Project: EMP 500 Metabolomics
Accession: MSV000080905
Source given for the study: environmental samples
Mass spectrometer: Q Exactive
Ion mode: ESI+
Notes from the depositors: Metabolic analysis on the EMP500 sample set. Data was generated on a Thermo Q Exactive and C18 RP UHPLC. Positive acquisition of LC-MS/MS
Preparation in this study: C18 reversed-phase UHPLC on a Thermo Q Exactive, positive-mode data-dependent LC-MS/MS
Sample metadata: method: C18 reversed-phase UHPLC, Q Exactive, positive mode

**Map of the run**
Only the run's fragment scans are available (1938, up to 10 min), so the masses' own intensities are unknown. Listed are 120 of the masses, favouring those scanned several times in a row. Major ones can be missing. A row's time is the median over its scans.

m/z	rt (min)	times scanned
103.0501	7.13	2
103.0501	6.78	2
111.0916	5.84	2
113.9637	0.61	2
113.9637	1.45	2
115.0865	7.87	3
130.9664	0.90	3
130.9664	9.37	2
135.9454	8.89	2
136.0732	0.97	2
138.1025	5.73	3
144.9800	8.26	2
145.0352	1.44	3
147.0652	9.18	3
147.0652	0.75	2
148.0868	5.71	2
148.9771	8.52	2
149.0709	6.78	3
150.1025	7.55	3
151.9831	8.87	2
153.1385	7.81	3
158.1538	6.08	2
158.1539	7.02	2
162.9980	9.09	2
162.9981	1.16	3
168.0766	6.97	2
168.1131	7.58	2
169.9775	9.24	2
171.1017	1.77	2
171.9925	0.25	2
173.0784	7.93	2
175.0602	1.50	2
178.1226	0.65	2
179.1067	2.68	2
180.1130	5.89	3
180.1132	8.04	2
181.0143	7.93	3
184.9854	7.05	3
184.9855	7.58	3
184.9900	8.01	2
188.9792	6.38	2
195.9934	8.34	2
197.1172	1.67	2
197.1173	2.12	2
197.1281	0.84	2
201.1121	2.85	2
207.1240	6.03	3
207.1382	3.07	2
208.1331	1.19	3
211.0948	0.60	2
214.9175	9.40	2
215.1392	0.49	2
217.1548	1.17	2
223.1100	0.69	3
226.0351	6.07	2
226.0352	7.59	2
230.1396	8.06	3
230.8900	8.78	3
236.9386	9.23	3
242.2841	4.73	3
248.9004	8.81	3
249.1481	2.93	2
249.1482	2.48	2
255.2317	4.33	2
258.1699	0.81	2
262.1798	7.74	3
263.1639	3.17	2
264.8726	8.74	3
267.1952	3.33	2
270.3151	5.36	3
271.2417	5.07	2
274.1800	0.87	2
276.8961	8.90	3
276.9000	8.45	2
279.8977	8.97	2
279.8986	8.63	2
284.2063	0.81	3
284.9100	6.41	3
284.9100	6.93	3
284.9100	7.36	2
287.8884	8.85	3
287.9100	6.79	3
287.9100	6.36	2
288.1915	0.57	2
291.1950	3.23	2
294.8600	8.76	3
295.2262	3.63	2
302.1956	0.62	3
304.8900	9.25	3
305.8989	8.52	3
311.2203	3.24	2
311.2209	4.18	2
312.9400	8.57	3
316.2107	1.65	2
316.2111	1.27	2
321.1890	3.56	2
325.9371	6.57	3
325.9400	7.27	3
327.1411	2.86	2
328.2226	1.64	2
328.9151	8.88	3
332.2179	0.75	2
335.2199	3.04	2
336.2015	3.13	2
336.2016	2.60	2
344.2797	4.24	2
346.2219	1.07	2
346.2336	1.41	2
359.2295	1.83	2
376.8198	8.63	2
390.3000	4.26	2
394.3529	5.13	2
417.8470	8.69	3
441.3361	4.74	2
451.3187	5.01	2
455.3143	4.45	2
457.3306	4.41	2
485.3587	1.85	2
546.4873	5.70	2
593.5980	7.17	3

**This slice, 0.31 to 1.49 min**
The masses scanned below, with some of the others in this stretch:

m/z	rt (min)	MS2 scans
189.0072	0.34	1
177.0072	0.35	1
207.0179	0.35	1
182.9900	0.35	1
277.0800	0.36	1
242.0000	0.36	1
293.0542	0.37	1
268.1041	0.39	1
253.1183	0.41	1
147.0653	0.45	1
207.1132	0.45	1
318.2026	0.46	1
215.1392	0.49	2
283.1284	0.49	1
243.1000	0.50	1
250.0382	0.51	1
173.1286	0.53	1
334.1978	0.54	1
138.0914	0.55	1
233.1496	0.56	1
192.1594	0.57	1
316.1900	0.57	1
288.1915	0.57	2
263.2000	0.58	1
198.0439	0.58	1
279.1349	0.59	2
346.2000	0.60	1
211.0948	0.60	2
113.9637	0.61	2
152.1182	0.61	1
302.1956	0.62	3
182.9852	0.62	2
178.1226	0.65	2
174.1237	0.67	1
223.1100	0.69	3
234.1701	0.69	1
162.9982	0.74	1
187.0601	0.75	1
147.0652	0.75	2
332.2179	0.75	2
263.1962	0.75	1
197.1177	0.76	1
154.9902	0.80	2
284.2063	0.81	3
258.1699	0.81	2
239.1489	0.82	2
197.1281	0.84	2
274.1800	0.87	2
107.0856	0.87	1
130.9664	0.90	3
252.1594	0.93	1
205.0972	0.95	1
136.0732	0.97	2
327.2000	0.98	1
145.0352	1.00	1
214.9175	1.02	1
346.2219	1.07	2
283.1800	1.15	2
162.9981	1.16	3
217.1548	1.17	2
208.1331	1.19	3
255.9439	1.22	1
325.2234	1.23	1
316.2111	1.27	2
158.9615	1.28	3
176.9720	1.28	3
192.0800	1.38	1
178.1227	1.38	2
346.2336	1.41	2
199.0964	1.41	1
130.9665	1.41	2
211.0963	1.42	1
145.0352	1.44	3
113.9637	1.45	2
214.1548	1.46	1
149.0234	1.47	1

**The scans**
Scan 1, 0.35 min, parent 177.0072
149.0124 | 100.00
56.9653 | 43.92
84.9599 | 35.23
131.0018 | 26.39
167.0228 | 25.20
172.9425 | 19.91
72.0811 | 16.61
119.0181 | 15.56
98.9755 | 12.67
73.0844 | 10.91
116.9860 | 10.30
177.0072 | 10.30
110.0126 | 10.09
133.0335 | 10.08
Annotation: Likely calcium adduct ion: CaC4H9O5+. This scan alone may not settle the call. (p = 0.83)

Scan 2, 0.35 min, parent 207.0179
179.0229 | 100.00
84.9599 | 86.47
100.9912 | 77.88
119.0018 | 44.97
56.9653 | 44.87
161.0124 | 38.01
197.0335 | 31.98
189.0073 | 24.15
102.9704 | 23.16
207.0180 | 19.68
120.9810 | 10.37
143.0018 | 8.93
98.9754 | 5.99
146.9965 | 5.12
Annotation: Likely calcium adduct ion: CaC5H11O6+. (p = 0.72)

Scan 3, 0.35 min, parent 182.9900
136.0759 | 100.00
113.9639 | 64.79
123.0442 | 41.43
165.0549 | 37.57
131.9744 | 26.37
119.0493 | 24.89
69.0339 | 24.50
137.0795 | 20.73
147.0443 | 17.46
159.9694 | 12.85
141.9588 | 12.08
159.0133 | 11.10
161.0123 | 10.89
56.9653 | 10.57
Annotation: Likely inorganic or metal-containing ion. This scan alone may not settle the call. (p = 0.78)

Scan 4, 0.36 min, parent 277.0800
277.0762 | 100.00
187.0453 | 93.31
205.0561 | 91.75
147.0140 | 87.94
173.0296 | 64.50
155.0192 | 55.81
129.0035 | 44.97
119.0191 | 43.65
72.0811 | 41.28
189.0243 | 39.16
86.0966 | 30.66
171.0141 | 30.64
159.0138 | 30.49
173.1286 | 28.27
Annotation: Fragments with one fitting formula: 86.0966 C5H12N+, 72.0811 C4H10N+. Formula: undetermined. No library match.

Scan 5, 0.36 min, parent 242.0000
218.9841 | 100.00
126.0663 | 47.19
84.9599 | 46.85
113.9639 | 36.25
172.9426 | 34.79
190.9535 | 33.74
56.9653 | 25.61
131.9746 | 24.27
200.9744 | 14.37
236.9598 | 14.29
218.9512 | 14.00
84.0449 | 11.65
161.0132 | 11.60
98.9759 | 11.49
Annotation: Likely inorganic or metal-containing ion. This scan alone may not settle the call. (p = 0.78)

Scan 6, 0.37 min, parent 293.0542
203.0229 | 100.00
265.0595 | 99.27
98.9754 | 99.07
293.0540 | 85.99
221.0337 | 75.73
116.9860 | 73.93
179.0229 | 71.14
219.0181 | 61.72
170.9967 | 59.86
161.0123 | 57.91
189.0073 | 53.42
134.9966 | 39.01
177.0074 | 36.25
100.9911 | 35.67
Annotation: Likely calcium adduct ion: CaC9H17O8+. (p = 0.96)

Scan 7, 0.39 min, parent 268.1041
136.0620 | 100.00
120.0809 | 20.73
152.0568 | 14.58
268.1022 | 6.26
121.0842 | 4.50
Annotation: Mass differences fit C5H8O4 to 136.0620. Tentatively Adenosine, Nc1ncnc2c1ncn2C1OC(CO)C(O)C1O (C10H13N5O4, [M+H]+). (p = 0.65). Likely class: Purine nucleosides.
Candidates for C10H13N5O4 [M+H]+, with the chance of each:
- Adenosine, Nc1ncnc2c1ncn2C1OC(CO)C(O)C1O, p=0.65
- not listed, p=0.35

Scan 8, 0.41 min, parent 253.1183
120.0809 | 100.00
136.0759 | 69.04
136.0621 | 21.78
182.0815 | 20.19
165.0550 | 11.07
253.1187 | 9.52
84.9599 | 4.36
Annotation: Peaks explained: 182.0815 C9H12NO3+, 136.0759 C8H10NO+, 120.0809 C8H10N+. Likely formula C12H16N2O4 ([M+H]+, ion C12H17N2O4+). (p = 0.94). Likely class: Carboxylic acids and derivatives.
Candidates for C12H16N2O4 [M+H]+, with the chance of each:
- H-Phe-Ser-OH, NC(Cc1ccccc1)C(=O)NC(CO)C(=O)O, p=0.38
- not listed, p=0.62

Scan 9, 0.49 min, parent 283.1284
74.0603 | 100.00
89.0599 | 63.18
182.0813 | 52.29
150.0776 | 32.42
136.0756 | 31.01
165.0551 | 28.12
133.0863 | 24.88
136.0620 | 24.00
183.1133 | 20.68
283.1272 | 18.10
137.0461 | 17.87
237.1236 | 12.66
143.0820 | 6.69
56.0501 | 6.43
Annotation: Assigned ions: 182.0813 C9H12NO3+, 136.0756 C8H10NO+, 89.0599 C4H9O2+, 74.0603 C3H8NO+. Likely formula C13H18N2O5 ([M+H]+, ion C13H19N2O5+). (p = 0.97). Likely class: Carboxylic acids and derivatives.
Candidates for C13H18N2O5 [M+H]+, with the chance of each:
- Thr-Tyr, CC(O)C(N)C(=O)NC(Cc1ccc(O)cc1)C(=O)O, p=0.45
- not listed, p=0.55

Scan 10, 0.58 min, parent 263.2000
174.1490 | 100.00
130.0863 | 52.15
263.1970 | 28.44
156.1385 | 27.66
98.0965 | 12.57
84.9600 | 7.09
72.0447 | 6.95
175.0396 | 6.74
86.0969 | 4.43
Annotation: Fragments with one fitting formula: 98.0965 C6H12N+. Formula: undetermined. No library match.

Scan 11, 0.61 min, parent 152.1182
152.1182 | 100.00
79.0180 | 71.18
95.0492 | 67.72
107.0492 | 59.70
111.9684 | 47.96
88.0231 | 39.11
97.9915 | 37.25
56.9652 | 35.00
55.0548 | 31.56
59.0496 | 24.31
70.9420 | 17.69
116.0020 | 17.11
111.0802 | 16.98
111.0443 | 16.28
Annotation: Fragments with one fitting formula: 95.0492 C6H7O+, 55.0548 C4H7+. Formula: undetermined. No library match.

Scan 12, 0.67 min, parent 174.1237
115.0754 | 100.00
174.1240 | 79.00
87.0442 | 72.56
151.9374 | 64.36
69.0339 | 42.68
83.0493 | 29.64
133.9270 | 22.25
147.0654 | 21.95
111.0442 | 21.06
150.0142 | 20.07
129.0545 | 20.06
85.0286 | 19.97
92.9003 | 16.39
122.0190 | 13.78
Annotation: Peaks explained: 115.0754 C6H11O2+, 87.0442 C4H7O2+, 69.0339 C4H5O+. Likely formula C7H15N3O2 ([M+H]+, ion C7H16N3O2+). (p = 0.93)

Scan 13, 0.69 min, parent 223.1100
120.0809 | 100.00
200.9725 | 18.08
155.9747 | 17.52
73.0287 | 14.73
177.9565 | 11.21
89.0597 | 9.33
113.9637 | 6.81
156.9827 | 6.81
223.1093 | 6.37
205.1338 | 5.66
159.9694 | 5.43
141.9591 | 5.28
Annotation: Fragments with one fitting formula: 89.0597 C4H9O2+, 73.0287 C3H5O2+. Tentative formulas, best first: C8H19N2O3S+ 0.11. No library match.

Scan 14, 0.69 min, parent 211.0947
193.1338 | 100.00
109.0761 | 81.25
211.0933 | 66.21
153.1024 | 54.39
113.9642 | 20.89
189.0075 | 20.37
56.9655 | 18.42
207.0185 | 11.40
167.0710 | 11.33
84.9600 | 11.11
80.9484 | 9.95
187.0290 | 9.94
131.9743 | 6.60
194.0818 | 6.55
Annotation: Tentative composition C9H16NaO4+. This ion alone may not settle the call. Much of the strong signal is not assigned to this ion.

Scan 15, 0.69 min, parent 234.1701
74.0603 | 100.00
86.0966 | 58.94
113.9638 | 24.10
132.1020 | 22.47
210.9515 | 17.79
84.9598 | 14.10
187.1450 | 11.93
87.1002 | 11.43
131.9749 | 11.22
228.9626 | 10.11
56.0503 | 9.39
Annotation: Ion formula C11H24NO4+; adduct and structure open. (p = 0.93)

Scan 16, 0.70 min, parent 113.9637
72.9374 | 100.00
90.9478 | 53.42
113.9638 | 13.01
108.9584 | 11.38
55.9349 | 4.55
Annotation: Likely iron adduct ion: FeC2H4NO+. (p = 0.97)

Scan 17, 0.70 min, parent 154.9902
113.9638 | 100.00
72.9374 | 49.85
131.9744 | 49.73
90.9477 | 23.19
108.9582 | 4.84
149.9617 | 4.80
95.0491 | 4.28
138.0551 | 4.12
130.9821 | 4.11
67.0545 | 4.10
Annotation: Likely inorganic or metal-containing ion. (p = 0.80)

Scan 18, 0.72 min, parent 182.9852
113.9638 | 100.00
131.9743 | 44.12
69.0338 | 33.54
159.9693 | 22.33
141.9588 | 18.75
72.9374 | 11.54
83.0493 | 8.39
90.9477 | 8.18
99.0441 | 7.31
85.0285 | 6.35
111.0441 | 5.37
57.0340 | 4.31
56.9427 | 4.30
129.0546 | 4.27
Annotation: Likely inorganic or metal-containing ion. (p = 0.80)

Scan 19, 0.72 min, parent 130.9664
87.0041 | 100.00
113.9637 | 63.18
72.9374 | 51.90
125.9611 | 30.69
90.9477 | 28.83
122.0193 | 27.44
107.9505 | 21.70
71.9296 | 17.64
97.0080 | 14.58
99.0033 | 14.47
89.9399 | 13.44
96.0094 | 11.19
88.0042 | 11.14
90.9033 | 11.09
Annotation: Likely iron adduct ion: FeC2H5NO2+. (p = 0.97)

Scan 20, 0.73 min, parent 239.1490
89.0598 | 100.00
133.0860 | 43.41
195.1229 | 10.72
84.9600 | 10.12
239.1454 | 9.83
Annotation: Fragments: 195.1229 C8H19O5+, 133.0860 C6H13O3+, 89.0598 C4H9O2+. [M+H]+ of C10H22O6; probably pentaethylene glycol, OCCOCCOCCOCCOCCO or a near isomer. (p = 0.82). Likely class: Organooxygen compounds.
Candidates for C10H22O6 [M+H]+, with the chance of each:
- pentaethylene glycol, OCCOCCOCCOCCOCCO, p=0.43
- not listed, p=0.57

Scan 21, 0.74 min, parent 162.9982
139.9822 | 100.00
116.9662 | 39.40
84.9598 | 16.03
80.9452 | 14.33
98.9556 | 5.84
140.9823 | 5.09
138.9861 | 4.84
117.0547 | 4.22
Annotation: Likely inorganic or metal-containing ion. This scan alone may not settle the call. (p = 0.78)

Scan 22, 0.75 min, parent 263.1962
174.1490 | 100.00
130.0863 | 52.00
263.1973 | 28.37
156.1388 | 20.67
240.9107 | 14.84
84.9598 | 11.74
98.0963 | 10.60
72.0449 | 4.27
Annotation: Fragments: 174.1490 C9H20NO2+, 156.1388 C9H18NO+, 130.0863 C6H12NO2+. Likely formula C12H26N2O4 ([M+H]+, ion C12H27N2O4+). (p = 0.96)

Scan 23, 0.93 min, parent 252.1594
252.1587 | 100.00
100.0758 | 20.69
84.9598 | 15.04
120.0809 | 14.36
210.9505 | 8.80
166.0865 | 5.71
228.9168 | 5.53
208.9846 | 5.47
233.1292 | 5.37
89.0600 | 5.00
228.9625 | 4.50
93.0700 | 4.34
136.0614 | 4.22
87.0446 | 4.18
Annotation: Assigned ions: 166.0865 C9H12NO2+, 120.0809 C8H10N+, 100.0758 C5H10NO+, 93.0700 C7H9+, 87.0446 C4H7O2+. Tentative composition C14H22NO3+. (p = 0.74)

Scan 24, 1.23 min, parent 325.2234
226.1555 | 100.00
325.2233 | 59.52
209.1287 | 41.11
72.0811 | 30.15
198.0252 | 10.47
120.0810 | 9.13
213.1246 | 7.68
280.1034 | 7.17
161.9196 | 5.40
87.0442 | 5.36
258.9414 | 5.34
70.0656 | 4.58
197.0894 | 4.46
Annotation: Tentative formulas, best first: C16H29N4O3+ 0.69. The first would be C16H28N4O3 as [M+H]+. If C16H29N4O3+: assigned ions: 226.1555 C11H20N3O2+, 209.1287 C11H17N2O2+, 72.0811 C4H10N+. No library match.

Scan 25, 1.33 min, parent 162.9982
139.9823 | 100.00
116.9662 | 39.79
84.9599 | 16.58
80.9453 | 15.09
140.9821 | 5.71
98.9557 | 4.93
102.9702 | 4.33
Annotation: Likely inorganic or metal-containing ion. This scan alone may not settle the call. (p = 0.78)

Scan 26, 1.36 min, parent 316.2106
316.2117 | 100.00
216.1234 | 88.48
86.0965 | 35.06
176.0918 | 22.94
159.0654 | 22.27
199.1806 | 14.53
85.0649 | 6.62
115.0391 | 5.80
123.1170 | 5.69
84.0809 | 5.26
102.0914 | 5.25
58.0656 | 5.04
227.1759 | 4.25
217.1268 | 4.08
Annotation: Assigned product ions: 216.1234 C10H18NO4+, 86.0965 C5H12N+. Tentatively COC(=O)CCC(=O)OCCN1C(C)(C)CC(O)CC1(C)C (C16H29NO5, [M+H]+). (p = 0.57). Likely class: Fatty Acyls.
Candidates for C16H29NO5 [M+H]+, with the chance of each:
- COC(=O)CCC(=O)OCCN1C(C)(C)CC(O)CC1(C)C, p=0.57
- C=C(CC(=O)OC)OOCCN1C(C)(C)CC(O)CC1(C)C, p=0.04
- not listed, p=0.39

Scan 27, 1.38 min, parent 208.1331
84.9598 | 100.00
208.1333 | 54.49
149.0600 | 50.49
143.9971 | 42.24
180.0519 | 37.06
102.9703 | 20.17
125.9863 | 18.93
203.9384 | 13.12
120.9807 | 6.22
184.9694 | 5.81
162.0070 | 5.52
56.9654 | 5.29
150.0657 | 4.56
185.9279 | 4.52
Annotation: Mass differences fit C3H9N to 149.0600. Tentative composition C12H18NO2+. Much of the strong signal is not assigned to this ion.

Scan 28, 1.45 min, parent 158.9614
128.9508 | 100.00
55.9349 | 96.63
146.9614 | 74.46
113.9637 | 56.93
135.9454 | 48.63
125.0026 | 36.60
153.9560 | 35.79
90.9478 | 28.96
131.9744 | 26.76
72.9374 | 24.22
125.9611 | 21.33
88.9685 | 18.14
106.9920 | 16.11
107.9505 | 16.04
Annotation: Likely salt cluster ion. (p = 0.80)

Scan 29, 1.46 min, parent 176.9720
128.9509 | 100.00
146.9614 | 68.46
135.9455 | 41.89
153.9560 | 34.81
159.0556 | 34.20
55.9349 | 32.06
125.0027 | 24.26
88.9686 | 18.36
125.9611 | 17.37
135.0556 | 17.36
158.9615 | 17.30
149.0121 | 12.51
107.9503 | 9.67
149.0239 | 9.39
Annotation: Likely inorganic or metal-containing ion. (p = 0.80)

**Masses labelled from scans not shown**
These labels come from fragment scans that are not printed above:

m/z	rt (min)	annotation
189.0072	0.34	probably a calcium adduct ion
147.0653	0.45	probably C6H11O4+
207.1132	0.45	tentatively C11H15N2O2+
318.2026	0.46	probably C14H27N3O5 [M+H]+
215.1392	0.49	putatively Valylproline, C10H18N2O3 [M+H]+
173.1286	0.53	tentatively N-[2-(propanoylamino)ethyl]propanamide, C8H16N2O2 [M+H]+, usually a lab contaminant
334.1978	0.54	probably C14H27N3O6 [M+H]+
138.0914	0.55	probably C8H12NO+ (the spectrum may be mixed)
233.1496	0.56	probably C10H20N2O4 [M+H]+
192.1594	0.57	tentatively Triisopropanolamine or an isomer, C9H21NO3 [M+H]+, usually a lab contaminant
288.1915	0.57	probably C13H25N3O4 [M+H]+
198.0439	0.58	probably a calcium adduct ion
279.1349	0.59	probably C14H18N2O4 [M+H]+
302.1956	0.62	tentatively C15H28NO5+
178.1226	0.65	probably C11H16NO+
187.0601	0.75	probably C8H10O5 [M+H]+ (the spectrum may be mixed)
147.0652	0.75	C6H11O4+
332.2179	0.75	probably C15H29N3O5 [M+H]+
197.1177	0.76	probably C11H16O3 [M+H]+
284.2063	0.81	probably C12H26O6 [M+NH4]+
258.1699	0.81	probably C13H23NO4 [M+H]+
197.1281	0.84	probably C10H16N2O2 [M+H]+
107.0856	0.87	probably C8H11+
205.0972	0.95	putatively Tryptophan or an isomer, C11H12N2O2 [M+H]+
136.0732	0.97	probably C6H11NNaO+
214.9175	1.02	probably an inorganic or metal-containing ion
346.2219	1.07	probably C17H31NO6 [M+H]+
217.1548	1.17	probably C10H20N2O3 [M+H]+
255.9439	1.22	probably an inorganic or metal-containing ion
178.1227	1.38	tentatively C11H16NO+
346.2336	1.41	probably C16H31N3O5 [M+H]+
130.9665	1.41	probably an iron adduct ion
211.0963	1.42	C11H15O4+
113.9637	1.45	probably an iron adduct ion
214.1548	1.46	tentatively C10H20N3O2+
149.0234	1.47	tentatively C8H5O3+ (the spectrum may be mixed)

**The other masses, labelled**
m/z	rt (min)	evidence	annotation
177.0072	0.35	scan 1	probably a calcium adduct ion
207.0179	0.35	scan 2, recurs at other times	probably a calcium adduct ion (perhaps background, or a peak's tail)
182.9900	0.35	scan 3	probably an inorganic or metal-containing ion
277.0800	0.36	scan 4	unassigned
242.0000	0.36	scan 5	probably an inorganic or metal-containing ion
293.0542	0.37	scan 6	probably a calcium adduct ion
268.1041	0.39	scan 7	tentatively Adenosine, C10H13N5O4 [M+H]+
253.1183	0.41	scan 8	probably C12H16N2O4 [M+H]+
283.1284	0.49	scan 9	probably C13H18N2O5 [M+H]+
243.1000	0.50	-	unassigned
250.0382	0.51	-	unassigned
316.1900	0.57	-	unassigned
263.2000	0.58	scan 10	unassigned
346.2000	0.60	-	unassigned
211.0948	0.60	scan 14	tentatively C9H16NaO4+ (the spectrum may be mixed)
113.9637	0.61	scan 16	probably an iron adduct ion
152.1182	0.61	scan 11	unassigned
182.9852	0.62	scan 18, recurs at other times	probably an inorganic or metal-containing ion (perhaps background, or a peak's tail)
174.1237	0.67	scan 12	probably C7H15N3O2 [M+H]+
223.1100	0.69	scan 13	unassigned
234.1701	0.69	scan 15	C11H24NO4+
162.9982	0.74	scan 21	probably an inorganic or metal-containing ion
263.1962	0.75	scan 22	probably C12H26N2O4 [M+H]+
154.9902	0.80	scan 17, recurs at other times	probably an inorganic or metal-containing ion (perhaps background, or a peak's tail)
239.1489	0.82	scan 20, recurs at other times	likely pentaethylene glycol or an isomer, C10H22O6 [M+H]+, usually a lab contaminant (perhaps background, or a peak's tail)
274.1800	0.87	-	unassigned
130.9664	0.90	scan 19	probably an iron adduct ion
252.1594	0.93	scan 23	tentatively C14H22NO3+
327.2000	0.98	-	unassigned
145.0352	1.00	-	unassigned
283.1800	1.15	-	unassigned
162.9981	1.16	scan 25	probably an inorganic or metal-containing ion
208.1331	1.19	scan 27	tentatively C12H18NO2+ (the spectrum may be mixed)
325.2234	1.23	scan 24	unassigned
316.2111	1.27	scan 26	tentatively COC(=O)CCC(=O)OCCN1C(C)(C)CC(O)CC1(C)C, C16H29NO5 [M+H]+, usually a lab contaminant
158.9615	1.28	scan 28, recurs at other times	probably a salt cluster ion (perhaps background, or a peak's tail)
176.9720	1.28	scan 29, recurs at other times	probably an inorganic or metal-containing ion (perhaps background, or a peak's tail)
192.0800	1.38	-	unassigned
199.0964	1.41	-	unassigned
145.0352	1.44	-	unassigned